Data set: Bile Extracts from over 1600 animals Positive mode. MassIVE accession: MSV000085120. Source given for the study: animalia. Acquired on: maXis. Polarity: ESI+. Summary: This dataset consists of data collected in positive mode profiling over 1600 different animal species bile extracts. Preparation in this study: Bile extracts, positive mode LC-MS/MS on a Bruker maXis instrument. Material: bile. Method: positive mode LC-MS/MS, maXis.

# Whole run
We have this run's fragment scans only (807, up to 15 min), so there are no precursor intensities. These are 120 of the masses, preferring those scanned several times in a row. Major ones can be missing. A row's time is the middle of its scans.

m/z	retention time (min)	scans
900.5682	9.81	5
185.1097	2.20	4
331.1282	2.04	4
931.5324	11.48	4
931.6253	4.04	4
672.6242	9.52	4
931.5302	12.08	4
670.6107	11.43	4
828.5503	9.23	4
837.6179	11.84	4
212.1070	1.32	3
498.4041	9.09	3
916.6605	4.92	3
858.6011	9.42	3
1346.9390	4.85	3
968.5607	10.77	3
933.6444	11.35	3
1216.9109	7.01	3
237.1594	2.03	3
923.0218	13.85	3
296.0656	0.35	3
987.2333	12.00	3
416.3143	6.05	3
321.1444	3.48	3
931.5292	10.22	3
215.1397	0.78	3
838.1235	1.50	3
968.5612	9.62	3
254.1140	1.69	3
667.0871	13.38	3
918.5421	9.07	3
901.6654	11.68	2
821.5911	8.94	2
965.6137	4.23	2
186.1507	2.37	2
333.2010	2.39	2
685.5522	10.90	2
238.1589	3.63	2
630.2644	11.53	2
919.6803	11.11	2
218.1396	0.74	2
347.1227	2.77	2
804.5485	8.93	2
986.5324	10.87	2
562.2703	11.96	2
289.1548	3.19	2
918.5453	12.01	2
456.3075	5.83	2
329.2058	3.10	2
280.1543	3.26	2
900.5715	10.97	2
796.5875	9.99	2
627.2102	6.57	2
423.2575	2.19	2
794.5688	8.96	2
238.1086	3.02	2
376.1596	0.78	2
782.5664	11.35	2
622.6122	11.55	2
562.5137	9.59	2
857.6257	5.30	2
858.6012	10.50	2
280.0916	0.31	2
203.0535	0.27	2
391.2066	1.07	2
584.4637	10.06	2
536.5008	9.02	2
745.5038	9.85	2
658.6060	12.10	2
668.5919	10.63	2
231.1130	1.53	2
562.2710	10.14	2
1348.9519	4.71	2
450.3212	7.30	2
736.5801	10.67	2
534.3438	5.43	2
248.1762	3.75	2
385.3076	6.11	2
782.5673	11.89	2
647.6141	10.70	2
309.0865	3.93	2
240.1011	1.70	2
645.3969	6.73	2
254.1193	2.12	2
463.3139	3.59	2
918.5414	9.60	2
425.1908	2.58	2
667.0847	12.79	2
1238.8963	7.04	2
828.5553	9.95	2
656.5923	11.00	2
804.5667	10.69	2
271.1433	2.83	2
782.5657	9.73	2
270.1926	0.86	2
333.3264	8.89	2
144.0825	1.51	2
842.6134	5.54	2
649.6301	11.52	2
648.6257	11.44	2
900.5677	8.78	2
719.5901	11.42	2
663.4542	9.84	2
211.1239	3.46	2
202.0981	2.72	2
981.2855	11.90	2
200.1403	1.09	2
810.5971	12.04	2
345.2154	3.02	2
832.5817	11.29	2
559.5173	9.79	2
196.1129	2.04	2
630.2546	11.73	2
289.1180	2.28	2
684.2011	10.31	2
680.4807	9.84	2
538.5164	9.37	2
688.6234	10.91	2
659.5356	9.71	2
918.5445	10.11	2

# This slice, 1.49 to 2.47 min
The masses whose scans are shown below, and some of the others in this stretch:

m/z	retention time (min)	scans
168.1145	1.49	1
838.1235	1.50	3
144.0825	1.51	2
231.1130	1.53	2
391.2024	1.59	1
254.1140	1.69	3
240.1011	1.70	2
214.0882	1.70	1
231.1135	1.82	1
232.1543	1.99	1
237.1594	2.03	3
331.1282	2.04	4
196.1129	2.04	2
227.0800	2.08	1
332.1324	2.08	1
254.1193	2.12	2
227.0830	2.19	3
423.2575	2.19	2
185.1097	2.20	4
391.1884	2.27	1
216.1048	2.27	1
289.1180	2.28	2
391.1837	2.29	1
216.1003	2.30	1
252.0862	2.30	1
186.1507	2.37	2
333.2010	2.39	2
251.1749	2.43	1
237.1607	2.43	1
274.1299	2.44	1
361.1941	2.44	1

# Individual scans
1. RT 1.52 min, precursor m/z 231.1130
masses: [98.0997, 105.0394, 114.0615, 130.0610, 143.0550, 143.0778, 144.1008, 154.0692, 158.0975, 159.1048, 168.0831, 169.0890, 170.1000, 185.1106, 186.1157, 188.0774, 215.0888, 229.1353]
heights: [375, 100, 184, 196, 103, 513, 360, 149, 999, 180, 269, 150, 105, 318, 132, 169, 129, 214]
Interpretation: C13H15N2O2+; most likely C13H14N2O2 as [M+H]+. No structure assigned. Much of the strong signal is not assigned to this ion.

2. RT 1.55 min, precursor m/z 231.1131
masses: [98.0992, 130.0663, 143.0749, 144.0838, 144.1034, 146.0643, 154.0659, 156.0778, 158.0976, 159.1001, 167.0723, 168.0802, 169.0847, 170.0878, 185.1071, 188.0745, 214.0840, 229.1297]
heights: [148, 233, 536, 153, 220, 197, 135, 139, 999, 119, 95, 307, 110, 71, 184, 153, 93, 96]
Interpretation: [M+H]+ of C13H14N2O2, probably Tetrahydroharman-3-carboxylic acid, CC1NC(C(=O)O)Cc2c1[nH]c1ccccc21. Class: Harmala alkaloids.
Peaks:
130.0663 C9H8N+ indolylmethyl (quinolinium)
154.0659 C11H8N+ (loss of C2H7NO2)
158.0976 C11H12N+ (loss of C2H3NO2)
168.0802 C12H10N+ (loss of CH5NO2)
185.1071 C12H13N2+ (loss of CH2O2)
Ranked candidates for C13H14N2O2 [M+H]+:
Tetrahydroharman-3-carboxylic acid, CC1NC(C(=O)O)Cc2c1[nH]c1ccccc21 (0.82)
something else (0.18)

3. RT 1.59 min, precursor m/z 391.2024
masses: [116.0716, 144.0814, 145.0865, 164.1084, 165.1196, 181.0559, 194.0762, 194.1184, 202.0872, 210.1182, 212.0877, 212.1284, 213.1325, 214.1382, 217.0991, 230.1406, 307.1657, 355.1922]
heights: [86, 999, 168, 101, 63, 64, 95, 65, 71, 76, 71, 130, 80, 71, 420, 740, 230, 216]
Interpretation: Small ions: 144.0814 C10H10N+, 116.0716 C5H10NO2+.

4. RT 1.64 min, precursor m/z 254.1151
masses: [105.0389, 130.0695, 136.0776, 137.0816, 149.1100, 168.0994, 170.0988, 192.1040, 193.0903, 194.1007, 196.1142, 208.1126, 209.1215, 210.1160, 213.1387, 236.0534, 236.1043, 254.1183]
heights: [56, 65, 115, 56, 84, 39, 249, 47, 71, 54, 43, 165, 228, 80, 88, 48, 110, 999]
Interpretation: Losses from the precursor: CH2O2 to 208.1126. Formula candidates: C16H16NO2+, score 0.78. The first would be C16H15NO2 as [M+H]+. Under C16H16NO2+: fragment formulas: 208.1126 C15H14N+, 196.1142 C14H14N+, 170.0988 C12H12N+, 136.0776 C8H10NO+.

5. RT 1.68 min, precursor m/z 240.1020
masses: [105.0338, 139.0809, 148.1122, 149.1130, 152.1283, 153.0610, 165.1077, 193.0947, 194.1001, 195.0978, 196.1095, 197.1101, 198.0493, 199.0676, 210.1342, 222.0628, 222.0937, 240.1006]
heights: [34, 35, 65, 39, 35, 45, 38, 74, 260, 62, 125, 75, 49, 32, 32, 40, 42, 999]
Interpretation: Losses from the precursor: H2O to 222.0937.

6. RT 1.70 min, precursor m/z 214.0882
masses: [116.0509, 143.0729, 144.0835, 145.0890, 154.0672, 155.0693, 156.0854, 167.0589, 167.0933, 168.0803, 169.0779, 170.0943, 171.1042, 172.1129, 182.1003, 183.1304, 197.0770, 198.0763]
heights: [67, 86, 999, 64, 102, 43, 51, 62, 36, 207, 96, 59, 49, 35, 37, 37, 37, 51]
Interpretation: Losses from the precursor: C2H4O2 to 154.0672. Small ions: 116.0509 C8H6N+. Formula candidates: C10H16NO2S+, score 0.20.

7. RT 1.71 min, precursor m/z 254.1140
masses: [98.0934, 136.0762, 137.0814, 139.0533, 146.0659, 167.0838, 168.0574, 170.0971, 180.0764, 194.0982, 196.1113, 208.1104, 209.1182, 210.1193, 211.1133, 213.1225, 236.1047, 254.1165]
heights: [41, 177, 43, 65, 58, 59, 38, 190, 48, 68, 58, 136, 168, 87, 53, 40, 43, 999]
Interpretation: Losses from the precursor: H2O to 236.1047, CH2O2 to 208.1104.

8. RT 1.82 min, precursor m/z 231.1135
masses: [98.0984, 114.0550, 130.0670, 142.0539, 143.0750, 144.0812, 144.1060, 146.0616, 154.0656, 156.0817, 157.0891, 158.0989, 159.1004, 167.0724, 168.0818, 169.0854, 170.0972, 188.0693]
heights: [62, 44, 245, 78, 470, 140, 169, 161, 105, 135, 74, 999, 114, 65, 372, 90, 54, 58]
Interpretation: Composition C13H15N2O2+; not identified further. Class: Harmala alkaloids.
Peaks:
114.0550 C5H8NO2+
130.0670 C9H8N+
146.0616 C9H8NO+ (loss of C4H7NO)
154.0656 C11H8N+ (loss of C2H7NO2)
156.0817 C11H10N+ (loss of C2H5NO2)
168.0818 C12H10N+ (loss of CH5NO2)
170.0972 C12H12N+ (loss of CH3NO2)

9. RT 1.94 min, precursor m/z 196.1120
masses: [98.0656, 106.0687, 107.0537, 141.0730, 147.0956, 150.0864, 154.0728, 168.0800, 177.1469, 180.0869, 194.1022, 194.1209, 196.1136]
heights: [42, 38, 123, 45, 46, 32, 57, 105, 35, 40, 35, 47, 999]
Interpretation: Tentative composition C14H14N+. The call may need more than this one scan.

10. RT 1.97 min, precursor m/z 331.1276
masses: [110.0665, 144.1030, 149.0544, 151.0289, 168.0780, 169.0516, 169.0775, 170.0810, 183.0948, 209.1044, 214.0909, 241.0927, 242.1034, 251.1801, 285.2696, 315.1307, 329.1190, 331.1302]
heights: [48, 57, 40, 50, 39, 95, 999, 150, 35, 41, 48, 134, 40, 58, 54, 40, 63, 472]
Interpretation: Tentative composition C17H19N2O5+.
Peaks:
144.1030 C7H14NO2+
169.0516 C8H9O4+
169.0775 C11H9N2+
242.1034 C11H16NO5+ (loss of C6H3N)
331.1302 precursor

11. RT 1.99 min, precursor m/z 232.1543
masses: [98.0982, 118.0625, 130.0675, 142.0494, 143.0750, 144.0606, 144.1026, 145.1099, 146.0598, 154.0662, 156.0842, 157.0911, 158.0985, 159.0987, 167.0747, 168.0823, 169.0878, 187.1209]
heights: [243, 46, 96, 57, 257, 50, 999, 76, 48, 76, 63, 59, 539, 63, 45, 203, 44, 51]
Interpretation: Composition C11H22NO4+; not identified further.
Peaks:
98.0982 C6H12N+
144.1026 C7H14NO2+ (loss of C4H8O2)

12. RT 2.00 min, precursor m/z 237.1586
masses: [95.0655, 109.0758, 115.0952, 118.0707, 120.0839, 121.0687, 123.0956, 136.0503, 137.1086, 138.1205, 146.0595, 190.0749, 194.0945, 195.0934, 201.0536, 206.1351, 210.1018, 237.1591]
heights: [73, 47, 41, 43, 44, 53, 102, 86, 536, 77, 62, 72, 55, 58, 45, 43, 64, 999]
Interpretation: Tentative composition C13H21N2O2+. A better scan would help confirm this.

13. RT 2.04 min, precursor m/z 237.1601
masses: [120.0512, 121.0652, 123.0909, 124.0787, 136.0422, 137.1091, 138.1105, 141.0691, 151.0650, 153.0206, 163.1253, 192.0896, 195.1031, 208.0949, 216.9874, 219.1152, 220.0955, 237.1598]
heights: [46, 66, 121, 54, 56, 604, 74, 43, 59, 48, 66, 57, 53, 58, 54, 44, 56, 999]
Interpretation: C13H21N2O2+; most likely C13H20N2O2 as [M+H]+. No structure assigned. A better scan would help confirm this.
Peaks:
121.0652 C8H9O+
123.0909 C7H11N2+
137.1091 C8H13N2+
237.1598 precursor

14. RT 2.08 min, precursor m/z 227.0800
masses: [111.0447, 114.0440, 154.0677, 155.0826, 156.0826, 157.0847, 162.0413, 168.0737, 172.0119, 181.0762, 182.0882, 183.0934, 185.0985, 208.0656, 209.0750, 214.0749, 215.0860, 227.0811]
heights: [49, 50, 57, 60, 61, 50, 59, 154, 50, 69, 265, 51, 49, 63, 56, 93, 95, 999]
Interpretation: Losses from the precursor: CH2O2 to 181.0762. Small ions: 156.0826 C11H10N+.

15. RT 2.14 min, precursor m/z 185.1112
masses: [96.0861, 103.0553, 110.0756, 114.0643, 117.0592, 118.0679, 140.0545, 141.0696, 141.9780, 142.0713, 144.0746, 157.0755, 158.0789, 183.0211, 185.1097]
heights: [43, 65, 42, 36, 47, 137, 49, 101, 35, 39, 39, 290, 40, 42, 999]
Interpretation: Losses from the precursor: C2H7N to 140.0545.

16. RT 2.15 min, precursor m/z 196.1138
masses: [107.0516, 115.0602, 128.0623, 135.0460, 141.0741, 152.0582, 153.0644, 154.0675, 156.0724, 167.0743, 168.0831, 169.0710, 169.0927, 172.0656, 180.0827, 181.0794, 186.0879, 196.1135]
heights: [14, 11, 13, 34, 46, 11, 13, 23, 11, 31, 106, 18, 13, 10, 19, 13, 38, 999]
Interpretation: Losses from the precursor: C2H4 to 168.0831, C3H6 to 154.0675.

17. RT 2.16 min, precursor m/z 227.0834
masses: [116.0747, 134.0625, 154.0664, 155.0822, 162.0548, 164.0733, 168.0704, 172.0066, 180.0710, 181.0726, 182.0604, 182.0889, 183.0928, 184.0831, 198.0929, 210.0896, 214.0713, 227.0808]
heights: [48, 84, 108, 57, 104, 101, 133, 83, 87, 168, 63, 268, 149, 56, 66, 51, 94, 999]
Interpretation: No confident match or formula.

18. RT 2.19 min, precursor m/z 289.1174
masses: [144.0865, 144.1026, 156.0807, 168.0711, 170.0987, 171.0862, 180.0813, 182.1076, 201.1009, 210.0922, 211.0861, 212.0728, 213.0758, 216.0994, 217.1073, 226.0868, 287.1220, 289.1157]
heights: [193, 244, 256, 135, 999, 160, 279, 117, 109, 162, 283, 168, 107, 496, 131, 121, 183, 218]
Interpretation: C15H17N2O4+; most likely C15H16N2O4 as [M+H]+. No structure assigned.
Peaks:
156.0807 C11H10N+
170.0987 C12H12N+
180.0813 C13H10N+
210.0922 C14H12NO+ (loss of CH5NO3)
211.0861 C13H11N2O+ (loss of C2H6O3)
212.0728 C13H10NO2+ (loss of C2H7NO2)
226.0868 C14H12NO2+ (loss of CH5NO2)

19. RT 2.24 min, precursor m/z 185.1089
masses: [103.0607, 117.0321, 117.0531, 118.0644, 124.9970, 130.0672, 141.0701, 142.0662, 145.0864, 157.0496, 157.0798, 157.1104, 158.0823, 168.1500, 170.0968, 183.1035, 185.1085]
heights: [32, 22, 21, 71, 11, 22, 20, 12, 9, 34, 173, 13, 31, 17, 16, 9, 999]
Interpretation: Losses from the precursor: C2H4 to 157.0798. Small ions: 142.0662 C10H8N+.

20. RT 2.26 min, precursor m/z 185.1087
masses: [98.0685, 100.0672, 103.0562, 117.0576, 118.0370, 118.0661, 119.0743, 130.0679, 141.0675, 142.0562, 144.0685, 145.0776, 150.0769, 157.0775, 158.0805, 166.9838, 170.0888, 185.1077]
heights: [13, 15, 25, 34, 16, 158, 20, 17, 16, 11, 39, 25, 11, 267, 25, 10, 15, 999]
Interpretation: C12H13N2+; most likely C12H12N2 as [M+H]+. No structure assigned.
Peaks:
118.0661 C8H8N+ (loss of C4H5N)
145.0776 C9H9N2+ (loss of C3H4)
157.0775 C10H9N2+ (loss of C2H4)
185.1077 precursor
Ranked candidates:
2-phenyl-1,5,6,7-tetrahydropyrrolo[1,2-a]imidazol-4-ium, c1ccc(-c2c[n+]3c([nH]2)CCC3)cc1 as [M+H]+ (0.12)
5-phenyl-2-prop-2-enyl-1H-imidazole, C=CCc1ncc(-c2ccccc2)[nH]1 as [M+H]+ (0.04)
something else (0.84)

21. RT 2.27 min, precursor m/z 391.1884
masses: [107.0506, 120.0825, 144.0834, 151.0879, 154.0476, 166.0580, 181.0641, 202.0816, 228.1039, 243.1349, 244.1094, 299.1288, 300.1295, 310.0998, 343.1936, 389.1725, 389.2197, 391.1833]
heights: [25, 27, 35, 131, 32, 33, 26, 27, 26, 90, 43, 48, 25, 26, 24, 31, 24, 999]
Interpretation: Losses from the precursor: C3H9NO2 to 300.1295. Small ions: 120.0825 C8H10N+, 107.0506 C7H7O+. Possible markers: 120.0825 (phenylalanine immonium). Formula candidates: C17H31N2O6S+, score 0.09.

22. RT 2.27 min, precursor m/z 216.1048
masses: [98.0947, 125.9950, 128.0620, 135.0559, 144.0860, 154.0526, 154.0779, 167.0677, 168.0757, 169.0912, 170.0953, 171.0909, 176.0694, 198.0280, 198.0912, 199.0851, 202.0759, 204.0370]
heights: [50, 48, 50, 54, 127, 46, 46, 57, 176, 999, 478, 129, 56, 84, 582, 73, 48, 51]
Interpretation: Tentative composition C10H18NO2S+.

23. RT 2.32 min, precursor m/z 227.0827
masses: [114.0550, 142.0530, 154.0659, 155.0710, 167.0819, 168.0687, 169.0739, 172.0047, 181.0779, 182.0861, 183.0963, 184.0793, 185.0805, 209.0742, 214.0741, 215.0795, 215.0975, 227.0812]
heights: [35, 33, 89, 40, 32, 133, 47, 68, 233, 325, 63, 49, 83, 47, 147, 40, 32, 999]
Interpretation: Losses from the precursor: H2O to 209.0742, HNCO to 184.0793, CH2O2 to 181.0779. Formula candidates: C13H11N2O2+, score 0.62. The first would be C13H10N2O2 as [M+H]+. Under C13H11N2O2+: fragment formulas: 181.0779 C12H9N2+, 154.0659 C11H8N+.

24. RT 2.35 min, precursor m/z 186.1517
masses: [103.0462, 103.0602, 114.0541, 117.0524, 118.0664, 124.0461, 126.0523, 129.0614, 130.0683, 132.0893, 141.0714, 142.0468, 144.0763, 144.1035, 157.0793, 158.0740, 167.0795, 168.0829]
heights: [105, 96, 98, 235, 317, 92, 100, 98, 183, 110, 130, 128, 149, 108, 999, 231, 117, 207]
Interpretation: Small ions: 144.1035 C7H14NO2+.

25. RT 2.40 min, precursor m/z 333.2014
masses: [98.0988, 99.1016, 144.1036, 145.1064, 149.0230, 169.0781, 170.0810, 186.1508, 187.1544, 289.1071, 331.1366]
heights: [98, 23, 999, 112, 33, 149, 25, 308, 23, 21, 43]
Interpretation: Small ions: 144.1036 C7H14NO2+. Formula candidates: C15H29N2O6+, score 0.28.

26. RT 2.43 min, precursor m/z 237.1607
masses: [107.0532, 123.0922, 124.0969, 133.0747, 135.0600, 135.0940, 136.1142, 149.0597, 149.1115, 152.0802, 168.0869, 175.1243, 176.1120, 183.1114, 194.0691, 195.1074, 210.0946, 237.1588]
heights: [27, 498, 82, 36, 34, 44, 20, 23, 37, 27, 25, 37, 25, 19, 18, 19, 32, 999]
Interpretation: Tentative composition C13H21N2O2+.
Peaks:
123.0922 C7H11N2+
149.0597 C9H9O2+ (loss of C4H12N2)
175.1243 C11H15N2+ (loss of C2H6O2)
237.1588 precursor

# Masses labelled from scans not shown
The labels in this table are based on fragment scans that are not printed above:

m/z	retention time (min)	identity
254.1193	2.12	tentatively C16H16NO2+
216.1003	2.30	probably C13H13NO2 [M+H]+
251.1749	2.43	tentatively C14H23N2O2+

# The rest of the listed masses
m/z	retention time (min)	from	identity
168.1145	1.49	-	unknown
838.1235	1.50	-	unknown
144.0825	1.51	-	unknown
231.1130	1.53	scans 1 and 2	likely Tetrahydroharman-3-carboxylic acid, C13H14N2O2 [M+H]+
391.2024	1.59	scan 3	unknown
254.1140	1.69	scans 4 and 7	unknown
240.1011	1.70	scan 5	unknown
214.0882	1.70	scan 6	unknown
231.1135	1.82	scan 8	C13H15N2O2+
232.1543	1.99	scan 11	C11H22NO4+
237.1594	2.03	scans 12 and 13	probably C13H20N2O2 [M+H]+
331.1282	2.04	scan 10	tentatively C17H19N2O5+
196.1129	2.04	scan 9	tentatively C14H14N+
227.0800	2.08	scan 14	unknown
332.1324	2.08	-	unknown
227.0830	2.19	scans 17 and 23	unknown
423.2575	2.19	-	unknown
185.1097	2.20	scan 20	probably C12H12N2 [M+H]+
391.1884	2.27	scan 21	unknown
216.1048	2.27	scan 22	tentatively C10H18NO2S+
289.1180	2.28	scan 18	probably C15H16N2O4 [M+H]+
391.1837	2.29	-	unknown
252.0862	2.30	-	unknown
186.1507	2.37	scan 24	unknown
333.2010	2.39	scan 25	unknown
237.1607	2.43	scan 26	tentatively C13H21N2O2+
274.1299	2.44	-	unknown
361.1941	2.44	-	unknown